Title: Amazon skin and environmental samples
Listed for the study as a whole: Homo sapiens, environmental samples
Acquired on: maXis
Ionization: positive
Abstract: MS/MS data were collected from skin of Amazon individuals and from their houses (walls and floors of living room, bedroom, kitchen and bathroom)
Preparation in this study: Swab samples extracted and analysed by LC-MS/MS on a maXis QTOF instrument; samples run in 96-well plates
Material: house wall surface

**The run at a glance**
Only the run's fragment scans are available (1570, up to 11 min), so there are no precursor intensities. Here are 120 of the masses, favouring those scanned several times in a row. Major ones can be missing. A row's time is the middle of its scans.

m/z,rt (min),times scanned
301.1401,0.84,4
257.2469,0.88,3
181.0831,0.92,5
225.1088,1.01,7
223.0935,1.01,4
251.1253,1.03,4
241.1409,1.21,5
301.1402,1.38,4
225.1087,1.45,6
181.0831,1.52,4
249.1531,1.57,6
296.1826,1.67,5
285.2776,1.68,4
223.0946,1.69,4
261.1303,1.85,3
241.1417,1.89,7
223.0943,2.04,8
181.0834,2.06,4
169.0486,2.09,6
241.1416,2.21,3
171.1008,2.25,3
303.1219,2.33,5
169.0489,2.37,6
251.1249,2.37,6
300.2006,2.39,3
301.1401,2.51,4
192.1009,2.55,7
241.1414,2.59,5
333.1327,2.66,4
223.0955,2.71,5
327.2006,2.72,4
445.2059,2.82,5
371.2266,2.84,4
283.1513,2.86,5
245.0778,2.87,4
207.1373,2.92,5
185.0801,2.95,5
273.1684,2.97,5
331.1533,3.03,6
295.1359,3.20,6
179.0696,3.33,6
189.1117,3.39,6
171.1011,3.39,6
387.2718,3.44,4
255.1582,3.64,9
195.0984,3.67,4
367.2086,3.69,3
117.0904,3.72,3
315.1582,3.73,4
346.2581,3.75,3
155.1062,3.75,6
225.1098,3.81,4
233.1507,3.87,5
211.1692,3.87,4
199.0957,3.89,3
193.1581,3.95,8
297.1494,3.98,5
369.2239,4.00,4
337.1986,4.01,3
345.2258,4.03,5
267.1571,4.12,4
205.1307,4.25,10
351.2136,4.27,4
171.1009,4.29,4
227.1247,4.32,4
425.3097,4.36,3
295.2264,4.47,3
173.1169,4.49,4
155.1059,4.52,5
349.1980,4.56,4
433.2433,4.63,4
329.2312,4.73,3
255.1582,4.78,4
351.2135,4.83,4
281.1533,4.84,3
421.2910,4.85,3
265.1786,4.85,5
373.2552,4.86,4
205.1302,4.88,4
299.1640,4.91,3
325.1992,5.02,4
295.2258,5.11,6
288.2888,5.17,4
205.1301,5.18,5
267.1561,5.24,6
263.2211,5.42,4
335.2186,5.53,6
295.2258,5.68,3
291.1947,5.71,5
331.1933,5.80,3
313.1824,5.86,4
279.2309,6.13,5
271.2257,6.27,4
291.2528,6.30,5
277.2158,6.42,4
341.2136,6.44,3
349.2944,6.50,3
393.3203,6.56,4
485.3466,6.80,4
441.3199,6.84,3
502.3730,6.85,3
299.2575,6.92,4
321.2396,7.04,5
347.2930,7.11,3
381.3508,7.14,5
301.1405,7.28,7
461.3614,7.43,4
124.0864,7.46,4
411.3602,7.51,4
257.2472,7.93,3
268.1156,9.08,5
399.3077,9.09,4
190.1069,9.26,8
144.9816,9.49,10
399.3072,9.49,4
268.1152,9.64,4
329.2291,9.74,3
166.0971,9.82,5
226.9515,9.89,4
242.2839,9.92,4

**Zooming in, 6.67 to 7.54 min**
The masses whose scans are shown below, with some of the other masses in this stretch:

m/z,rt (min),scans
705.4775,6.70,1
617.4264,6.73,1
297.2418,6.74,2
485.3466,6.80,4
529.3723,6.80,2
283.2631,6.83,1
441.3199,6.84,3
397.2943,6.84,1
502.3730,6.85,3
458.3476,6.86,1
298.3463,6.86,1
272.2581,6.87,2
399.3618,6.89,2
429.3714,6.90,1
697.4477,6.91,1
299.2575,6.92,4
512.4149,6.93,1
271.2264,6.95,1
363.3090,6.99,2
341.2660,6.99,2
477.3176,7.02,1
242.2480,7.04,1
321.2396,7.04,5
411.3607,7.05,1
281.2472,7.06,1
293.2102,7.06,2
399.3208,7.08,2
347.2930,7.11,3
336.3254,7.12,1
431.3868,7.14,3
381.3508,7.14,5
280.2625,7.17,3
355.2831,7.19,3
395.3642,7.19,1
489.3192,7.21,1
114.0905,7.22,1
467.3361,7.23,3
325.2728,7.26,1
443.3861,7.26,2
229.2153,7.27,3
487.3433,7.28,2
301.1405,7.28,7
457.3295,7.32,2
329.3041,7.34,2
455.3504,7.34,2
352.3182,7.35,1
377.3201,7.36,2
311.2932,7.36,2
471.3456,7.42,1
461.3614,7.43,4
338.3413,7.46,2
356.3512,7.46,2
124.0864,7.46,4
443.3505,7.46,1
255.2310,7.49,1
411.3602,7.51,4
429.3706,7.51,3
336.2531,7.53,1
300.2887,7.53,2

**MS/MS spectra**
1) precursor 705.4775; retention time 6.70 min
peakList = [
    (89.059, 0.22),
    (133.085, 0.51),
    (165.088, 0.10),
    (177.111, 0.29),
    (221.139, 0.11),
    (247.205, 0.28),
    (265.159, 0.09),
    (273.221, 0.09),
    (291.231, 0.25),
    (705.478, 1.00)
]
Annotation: Ion formula probably C37H69O12+.
Annotated peaks: 89.059: C4H9O2+ | 133.085: C6H13O3+ | 177.111: C8H17O4+ | 221.139: C10H21O5+ | 247.205: C17H27O+ | 265.159: C19H21O+ | 273.221: C19H29O+ | 291.231: C19H31O2+ | 705.478: C37H69O12+ precursor
Candidates for C37H68O12 [M+H]+, with the chance of each: CCCCCCCCCc1ccc(OCCOCCOCCOCCOCCOCCOCCOCCOCCOCCOCCO)cc1: 0.34 | CCCCCCC(C)(C)c1ccc(OCCOCCOCCOCCOCCOCCOCCOCCOCCOCCOCCO)cc1: 0.10 | none of these: 0.56

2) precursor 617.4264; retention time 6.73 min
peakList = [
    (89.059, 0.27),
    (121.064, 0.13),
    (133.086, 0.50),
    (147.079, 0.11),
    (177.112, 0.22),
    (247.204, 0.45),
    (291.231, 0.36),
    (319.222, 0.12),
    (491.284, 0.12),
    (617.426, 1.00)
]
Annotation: Likely Nonoxynol-9, CCCCCCCCCc1ccc(OCCOCCOCCOCCOCCOCCOCCOCCOCCO)cc1 or a close isomer (C33H60O10, [M+H]+).
Annotated peaks: 121.064: C8H9O+ | 133.086: C6H13O3+ | 177.112: C8H17O4+ | 247.204: C17H27O+ | 291.231: C19H31O2+ | 491.284: C24H43O10+ (loss of C9H18) | 617.426: C33H61O10+ precursor
Candidates for C33H60O10 [M+H]+, with the chance of each: Nonoxynol-9, CCCCCCCCCc1ccc(OCCOCCOCCOCCOCCOCCOCCOCCOCCO)cc1: 0.37 | CCC(C)CC(C)(CC)c1ccc(OCCOCCOCCOCCOCCOCCOCCOCCOCCO)cc1: 0.13 | CCC(C)CCC(CC)c1ccc(OCCOCCOCCOCCOCCOCCOCCOCCOCCO)cc1: 0.09 | CCCCCCC(C)(C)c1ccc(OCCOCCOCCOCCOCCOCCOCCOCCOCCO)cc1: 0.06 | none of these: 0.35

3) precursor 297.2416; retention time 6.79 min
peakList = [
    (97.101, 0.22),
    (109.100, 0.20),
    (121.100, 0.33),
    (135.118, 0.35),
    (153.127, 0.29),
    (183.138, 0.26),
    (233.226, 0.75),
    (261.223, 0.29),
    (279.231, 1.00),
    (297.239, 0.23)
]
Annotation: C18H33O3+; most likely C18H32O3 as [M+H]+. No structure assigned.
Annotated peaks: 97.101: C7H13+ | 109.100: C8H13+ (loss of C10H20O3) | 121.100: C9H13+ (loss of C9H20O3) | 135.118: C10H15+ (loss of C8H18O3) | 153.127: C10H17O+ (loss of C8H16O2) | 183.138: C11H19O2+ (loss of C7H14O) | 233.226: C17H29+ (loss of CH2O2 + H2O) | 261.223: C18H29O+ (loss of 2 H2O) | 279.231: C18H31O2+ (loss of H2O) | 297.239: C18H33O3+ precursor

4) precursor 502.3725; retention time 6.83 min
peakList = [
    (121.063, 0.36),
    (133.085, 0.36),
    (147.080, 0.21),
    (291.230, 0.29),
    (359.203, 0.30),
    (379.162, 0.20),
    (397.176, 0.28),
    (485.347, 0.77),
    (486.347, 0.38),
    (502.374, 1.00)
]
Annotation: Ion formula probably C27H52NO7+. This scan alone may not settle the call.

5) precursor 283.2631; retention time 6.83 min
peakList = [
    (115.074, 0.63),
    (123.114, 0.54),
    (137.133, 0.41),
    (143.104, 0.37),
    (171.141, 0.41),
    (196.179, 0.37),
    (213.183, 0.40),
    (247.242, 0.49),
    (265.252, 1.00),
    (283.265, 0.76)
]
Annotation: The ion is C18H35O2+. Much of the strong signal is not assigned to this ion.

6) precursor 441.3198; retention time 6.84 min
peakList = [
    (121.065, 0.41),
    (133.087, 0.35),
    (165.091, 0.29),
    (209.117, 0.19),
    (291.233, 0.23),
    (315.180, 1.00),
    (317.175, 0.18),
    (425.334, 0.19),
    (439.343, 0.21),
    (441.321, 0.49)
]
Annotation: C25H45O6+; most likely C25H44O6 as [M+H]+. No structure assigned. This scan alone may not settle the call.
Annotated peaks: 121.065: C8H9O+ | 165.091: C10H13O2+ | 209.117: C12H17O3+ | 291.233: C19H31O2+ (loss of C6H14O4) | 315.180: C16H27O6+ (loss of C9H18) | 441.321: C25H45O6+ precursor
Candidates for C25H44O6 [M+H]+, with the chance of each: CCCCCCC(C)(C)c1ccc(OCCOCCOCCOCCOCCO)cc1: 0.19 | CCCCCCCCCc1ccc(OCCOCCOCCOCCOCCO)cc1: 0.18 | none of these: 0.63

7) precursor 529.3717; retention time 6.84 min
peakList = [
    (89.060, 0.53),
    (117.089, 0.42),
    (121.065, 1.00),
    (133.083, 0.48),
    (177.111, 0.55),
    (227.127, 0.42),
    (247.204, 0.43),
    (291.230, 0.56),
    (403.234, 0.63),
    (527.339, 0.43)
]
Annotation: Ion formula probably C29H53O8+. This scan alone may not settle the call.

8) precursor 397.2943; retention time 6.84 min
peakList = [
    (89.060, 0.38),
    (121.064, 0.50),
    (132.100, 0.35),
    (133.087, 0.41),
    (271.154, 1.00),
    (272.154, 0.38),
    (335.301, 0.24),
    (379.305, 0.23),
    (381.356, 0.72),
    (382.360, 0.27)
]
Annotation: Low-mass fragments fit 133.087 C6H13O3+, 89.060 C4H9O2+. Possible markers: 133.087 (polyethylene glycol unit), 89.060 (polyethylene glycol unit).

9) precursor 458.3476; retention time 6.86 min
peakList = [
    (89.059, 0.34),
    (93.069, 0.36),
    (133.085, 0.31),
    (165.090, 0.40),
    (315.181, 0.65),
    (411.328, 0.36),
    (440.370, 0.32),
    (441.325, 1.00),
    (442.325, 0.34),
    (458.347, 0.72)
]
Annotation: Elutes with scan 6, and the two masses fit one molecule, C25H44O6, as [M+H]+ there and [M+NH4]+ here. The ion is then C25H48NO6+.

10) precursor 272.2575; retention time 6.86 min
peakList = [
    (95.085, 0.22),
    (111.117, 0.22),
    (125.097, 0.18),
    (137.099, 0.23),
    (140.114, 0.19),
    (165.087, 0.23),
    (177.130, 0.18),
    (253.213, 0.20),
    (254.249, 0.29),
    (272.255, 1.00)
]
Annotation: Low-mass fragments fit 111.117 C8H15+.

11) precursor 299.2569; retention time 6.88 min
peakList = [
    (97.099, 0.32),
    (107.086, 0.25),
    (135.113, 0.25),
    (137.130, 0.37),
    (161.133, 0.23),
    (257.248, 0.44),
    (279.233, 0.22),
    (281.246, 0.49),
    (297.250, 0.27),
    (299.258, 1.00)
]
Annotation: Ion formula probably C18H35O3+.

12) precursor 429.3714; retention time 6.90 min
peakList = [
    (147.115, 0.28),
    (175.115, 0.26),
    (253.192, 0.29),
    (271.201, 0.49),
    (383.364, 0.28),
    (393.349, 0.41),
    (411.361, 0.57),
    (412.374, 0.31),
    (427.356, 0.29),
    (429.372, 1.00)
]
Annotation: Ion formula probably C29H49O2+. This scan alone may not settle the call.

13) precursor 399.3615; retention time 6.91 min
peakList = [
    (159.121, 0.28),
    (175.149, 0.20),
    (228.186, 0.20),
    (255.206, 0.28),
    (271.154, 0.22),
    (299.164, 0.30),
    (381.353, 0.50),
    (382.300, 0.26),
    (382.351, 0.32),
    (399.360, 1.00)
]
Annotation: Ion formula probably C28H47O+.

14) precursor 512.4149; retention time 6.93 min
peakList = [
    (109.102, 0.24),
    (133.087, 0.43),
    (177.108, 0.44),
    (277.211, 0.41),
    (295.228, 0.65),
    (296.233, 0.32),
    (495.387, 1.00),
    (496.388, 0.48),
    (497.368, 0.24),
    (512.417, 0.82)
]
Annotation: Ion formula probably C26H58NO8+. This scan alone may not settle the call. Much of the strong signal is not assigned to this ion.

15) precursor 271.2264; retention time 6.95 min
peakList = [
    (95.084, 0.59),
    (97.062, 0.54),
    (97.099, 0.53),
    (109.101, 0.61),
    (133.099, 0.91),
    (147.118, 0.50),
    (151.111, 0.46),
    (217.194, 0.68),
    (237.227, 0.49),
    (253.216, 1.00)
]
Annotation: The ion is C16H31O3+. Much of the strong signal is not assigned to this ion.

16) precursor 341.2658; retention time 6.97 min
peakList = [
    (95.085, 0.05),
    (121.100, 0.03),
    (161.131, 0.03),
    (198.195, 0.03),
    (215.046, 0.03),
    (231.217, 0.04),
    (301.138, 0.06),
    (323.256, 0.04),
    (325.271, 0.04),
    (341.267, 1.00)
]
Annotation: The ion is C18H38NaO4+. Another ion of the same compound would help confirm this.

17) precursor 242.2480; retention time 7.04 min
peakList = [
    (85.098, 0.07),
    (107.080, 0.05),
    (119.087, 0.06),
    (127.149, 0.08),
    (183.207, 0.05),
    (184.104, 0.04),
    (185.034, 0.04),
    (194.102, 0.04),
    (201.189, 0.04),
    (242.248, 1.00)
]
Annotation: C15H32NO+; most likely C15H31NO as [M+H]+. No structure assigned.

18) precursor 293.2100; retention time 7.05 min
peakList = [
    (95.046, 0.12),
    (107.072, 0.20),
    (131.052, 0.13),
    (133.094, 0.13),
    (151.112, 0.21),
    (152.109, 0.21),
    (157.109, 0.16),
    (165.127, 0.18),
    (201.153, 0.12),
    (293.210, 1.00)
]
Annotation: The ion is C18H29O3+. This scan alone may not settle the call. Much of the strong signal is not assigned to this ion.

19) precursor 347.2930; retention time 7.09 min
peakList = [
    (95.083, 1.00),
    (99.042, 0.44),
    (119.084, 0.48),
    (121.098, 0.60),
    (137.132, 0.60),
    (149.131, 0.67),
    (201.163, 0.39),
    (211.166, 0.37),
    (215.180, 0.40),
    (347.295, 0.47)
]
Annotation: Low-mass fragments fit 137.132 C10H17+.

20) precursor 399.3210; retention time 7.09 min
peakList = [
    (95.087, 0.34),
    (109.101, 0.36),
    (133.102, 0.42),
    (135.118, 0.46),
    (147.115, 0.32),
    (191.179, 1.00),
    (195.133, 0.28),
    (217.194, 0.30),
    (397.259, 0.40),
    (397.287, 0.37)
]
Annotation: Low-mass fragments fit 135.118 C10H15+, 109.101 C8H13+, 95.087 C7H11+.

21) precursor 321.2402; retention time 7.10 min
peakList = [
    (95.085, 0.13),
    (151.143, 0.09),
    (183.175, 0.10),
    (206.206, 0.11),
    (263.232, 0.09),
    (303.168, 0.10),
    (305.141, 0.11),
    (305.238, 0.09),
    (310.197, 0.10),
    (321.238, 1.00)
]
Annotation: The ion is C18H34NaO3+. Another ion of the same compound would help confirm this.

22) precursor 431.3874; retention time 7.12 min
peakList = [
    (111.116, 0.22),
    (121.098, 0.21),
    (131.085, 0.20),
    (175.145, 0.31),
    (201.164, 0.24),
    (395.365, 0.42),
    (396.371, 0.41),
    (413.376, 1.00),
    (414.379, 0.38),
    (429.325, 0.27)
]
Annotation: Ion formula probably C29H51O2+.

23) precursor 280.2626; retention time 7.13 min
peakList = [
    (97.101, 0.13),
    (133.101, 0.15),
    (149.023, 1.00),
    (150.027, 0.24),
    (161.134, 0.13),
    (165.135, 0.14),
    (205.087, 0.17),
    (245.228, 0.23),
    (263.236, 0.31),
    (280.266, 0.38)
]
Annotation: The ion is C18H34NO+. This scan alone may not settle the call. Much of the strong signal is not assigned to this ion.

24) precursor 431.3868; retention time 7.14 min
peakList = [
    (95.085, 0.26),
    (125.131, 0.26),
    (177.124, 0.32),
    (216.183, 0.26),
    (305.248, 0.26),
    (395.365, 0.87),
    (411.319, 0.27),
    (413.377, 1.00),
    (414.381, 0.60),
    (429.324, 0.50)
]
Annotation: Ion formula probably C29H51O2+. Much of the strong signal is not assigned to this ion.

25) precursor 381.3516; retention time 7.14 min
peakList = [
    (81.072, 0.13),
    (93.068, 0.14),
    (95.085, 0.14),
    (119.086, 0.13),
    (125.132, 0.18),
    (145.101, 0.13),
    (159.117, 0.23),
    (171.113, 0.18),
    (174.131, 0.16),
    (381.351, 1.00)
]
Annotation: Ion formula probably C28H45+.

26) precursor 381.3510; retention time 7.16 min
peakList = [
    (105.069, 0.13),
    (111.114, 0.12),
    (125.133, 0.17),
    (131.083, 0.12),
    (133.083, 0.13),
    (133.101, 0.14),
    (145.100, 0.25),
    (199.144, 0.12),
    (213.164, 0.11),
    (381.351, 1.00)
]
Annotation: Ion formula probably C28H45+. This scan alone may not settle the call.

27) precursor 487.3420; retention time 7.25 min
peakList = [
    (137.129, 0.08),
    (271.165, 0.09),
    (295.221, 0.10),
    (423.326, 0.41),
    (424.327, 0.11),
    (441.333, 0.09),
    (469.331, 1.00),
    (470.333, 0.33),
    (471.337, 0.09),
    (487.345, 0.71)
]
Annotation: C30H47O5+; most likely C30H46O5 as [M+H]+. No structure assigned.
Annotated peaks: 423.326: C29H43O2+ (loss of CH2O2 + H2O) | 469.331: C30H45O4+ (loss of H2O) | 487.345: C30H47O5+ precursor
Candidates for C30H46O5 [M+H]+, with the chance of each: Quillaic acid, CC1(C)CCC2(C(=O)O)C(O)CC3(C)C(=CCC4C5(C)CCC(O)C(C)(C=O)C5CCC43C)C2C1: 0.10 | 2-Oxopomolic acid, CC1CCC2(C(=O)O)CCC3(C)C(=CCC4C5(C)CC(=O)C(O)C(C)(C)C5CCC43C)C2C1(C)O: 0.03 | CC1CCC2(C(=O)O)CCC3(C)C(=CCC4C5(C)CC(=O)C(O)C(C)(CO)C5CCC43C)C2C1C: 0.03 | none of these: 0.84

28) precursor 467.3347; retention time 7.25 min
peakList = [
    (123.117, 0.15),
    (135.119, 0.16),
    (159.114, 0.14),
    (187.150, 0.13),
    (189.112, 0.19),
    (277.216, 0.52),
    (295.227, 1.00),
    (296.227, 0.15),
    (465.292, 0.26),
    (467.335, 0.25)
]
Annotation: Low-mass fragments fit 123.117 C9H15+.

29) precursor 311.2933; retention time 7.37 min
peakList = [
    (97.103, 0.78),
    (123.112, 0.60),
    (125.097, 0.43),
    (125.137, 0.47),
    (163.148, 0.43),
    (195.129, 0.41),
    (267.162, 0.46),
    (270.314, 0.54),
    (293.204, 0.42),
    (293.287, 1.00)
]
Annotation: Ion formula probably C20H39O2+. Much of the strong signal is not assigned to this ion.

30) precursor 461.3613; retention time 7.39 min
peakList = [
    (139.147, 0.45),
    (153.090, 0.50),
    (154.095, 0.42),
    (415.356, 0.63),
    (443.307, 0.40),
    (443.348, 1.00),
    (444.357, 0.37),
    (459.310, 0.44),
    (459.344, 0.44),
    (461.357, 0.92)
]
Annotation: Mass differences fit H2O to 443.348, CH2O2 to 415.356. Formula candidates: C27H50NaO4+, score 0.09.

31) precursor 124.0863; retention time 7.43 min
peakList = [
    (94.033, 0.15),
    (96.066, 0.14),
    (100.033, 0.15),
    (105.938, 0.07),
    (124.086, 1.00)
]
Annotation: Ion formula probably C6H10N3+. This scan alone may not settle the call.

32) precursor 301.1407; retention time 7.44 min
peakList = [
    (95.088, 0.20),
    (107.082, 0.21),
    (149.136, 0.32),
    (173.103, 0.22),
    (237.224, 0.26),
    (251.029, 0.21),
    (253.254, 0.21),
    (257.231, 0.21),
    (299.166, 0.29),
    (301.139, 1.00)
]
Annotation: Ion formula probably C16H22NaO4+. Another ion of the same compound would help confirm this. Much of the strong signal is not assigned to this ion.

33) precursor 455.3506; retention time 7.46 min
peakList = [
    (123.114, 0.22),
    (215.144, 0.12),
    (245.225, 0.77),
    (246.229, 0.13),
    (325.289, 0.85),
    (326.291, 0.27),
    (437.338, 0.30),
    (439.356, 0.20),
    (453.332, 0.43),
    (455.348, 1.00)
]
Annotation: Mass differences fit H2O to 437.338. Formula candidates: C28H48NaO3+, score 0.24.

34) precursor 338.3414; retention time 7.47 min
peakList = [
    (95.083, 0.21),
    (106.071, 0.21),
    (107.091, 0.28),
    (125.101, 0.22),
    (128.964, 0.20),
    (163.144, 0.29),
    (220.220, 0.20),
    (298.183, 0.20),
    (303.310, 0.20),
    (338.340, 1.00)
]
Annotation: Ion formula probably C22H44NO+. This scan alone may not settle the call. Much of the strong signal is not assigned to this ion.

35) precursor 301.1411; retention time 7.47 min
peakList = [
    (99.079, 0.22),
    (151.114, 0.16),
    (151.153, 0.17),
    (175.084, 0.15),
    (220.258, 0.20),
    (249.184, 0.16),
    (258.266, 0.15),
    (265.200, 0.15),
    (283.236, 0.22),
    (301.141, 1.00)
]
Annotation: The ion is C16H22NaO4+. Another ion of the same compound would help confirm this. Much of the strong signal is not assigned to this ion.

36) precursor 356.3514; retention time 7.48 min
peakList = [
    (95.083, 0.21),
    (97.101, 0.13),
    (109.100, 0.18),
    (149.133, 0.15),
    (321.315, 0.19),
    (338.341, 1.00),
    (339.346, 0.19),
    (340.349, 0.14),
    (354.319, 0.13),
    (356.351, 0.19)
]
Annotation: The ion is C22H46NO2+.

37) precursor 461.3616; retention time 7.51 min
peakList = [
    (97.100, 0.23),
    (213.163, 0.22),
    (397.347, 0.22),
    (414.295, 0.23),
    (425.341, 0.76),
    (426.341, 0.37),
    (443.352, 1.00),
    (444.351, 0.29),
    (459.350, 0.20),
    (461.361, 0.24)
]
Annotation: Ion formula probably C29H49O4+.

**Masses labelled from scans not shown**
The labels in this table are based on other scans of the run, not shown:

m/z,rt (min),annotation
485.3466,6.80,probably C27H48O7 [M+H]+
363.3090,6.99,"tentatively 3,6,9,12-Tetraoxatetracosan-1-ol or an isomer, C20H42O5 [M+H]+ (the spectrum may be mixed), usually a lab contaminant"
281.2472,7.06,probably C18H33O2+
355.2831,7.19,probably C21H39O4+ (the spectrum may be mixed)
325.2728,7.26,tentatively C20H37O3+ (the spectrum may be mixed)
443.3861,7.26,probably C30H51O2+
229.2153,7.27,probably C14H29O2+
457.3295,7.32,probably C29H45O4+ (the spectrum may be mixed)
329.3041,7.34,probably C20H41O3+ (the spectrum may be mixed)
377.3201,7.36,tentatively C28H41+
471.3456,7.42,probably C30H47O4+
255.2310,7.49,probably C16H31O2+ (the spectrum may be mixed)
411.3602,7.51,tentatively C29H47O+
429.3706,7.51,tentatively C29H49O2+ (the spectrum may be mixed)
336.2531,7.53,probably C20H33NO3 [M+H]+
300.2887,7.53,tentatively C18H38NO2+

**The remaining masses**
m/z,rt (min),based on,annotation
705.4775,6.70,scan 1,tentatively C37H69O12+
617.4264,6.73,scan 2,"likely Nonoxynol-9 or an isomer, C33H60O10 [M+H]+, usually a lab contaminant"
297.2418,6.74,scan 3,probably C18H32O3 [M+H]+
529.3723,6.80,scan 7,tentatively C29H53O8+
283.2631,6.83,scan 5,probably C18H35O2+ (the spectrum may be mixed)
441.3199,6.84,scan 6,probably C25H44O6 [M+H]+
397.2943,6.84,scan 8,unassigned
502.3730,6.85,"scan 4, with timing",probably [M+NH4]+ of the molecule that gives 485.3466 (C27H48O7)
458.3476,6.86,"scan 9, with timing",probably [M+NH4]+ of the molecule that gives 441.3199 (C25H44O6)
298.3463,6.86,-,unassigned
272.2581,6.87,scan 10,unassigned
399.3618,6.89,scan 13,tentatively C28H47O+
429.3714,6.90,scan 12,tentatively C29H49O2+
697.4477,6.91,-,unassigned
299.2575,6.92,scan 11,tentatively C18H35O3+
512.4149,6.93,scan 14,tentatively C26H58NO8+ (the spectrum may be mixed)
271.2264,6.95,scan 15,probably C16H31O3+ (the spectrum may be mixed)
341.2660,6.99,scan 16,probably C18H38NaO4+
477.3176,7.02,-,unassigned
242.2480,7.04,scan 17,probably C15H31NO [M+H]+
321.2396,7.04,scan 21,probably C18H34NaO3+
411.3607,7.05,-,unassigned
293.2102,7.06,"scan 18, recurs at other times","probably C18H29O3+ (the spectrum may be mixed) (perhaps background, or a peak's tail)"
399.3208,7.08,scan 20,unassigned
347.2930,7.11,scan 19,unassigned
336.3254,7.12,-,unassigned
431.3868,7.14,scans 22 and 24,tentatively C29H51O2+
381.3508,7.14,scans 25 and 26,tentatively C28H45+
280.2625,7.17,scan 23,probably C18H34NO+ (the spectrum may be mixed)
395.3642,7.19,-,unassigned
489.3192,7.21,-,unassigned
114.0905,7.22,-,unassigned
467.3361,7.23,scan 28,unassigned
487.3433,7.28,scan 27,probably C30H46O5 [M+H]+
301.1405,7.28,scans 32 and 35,tentatively C16H22NaO4+ (the spectrum may be mixed)
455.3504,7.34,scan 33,unassigned
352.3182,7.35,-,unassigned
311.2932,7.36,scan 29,tentatively C20H39O2+ (the spectrum may be mixed)
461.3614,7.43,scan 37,tentatively C29H49O4+
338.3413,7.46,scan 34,tentatively C22H44NO+ (the spectrum may be mixed)
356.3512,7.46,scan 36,probably C22H46NO2+
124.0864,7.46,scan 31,tentatively C6H10N3+
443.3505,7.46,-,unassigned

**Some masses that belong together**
- At 6.80 min, 2 masses probably come from one molecule, C27H48O7: 485.3466 [M+H]+ and 502.3730 [M+NH4]+.
- At 6.84 min, 2 masses probably come from one molecule, C25H44O6: 441.3199 [M+H]+ and 458.3476 [M+NH4]+.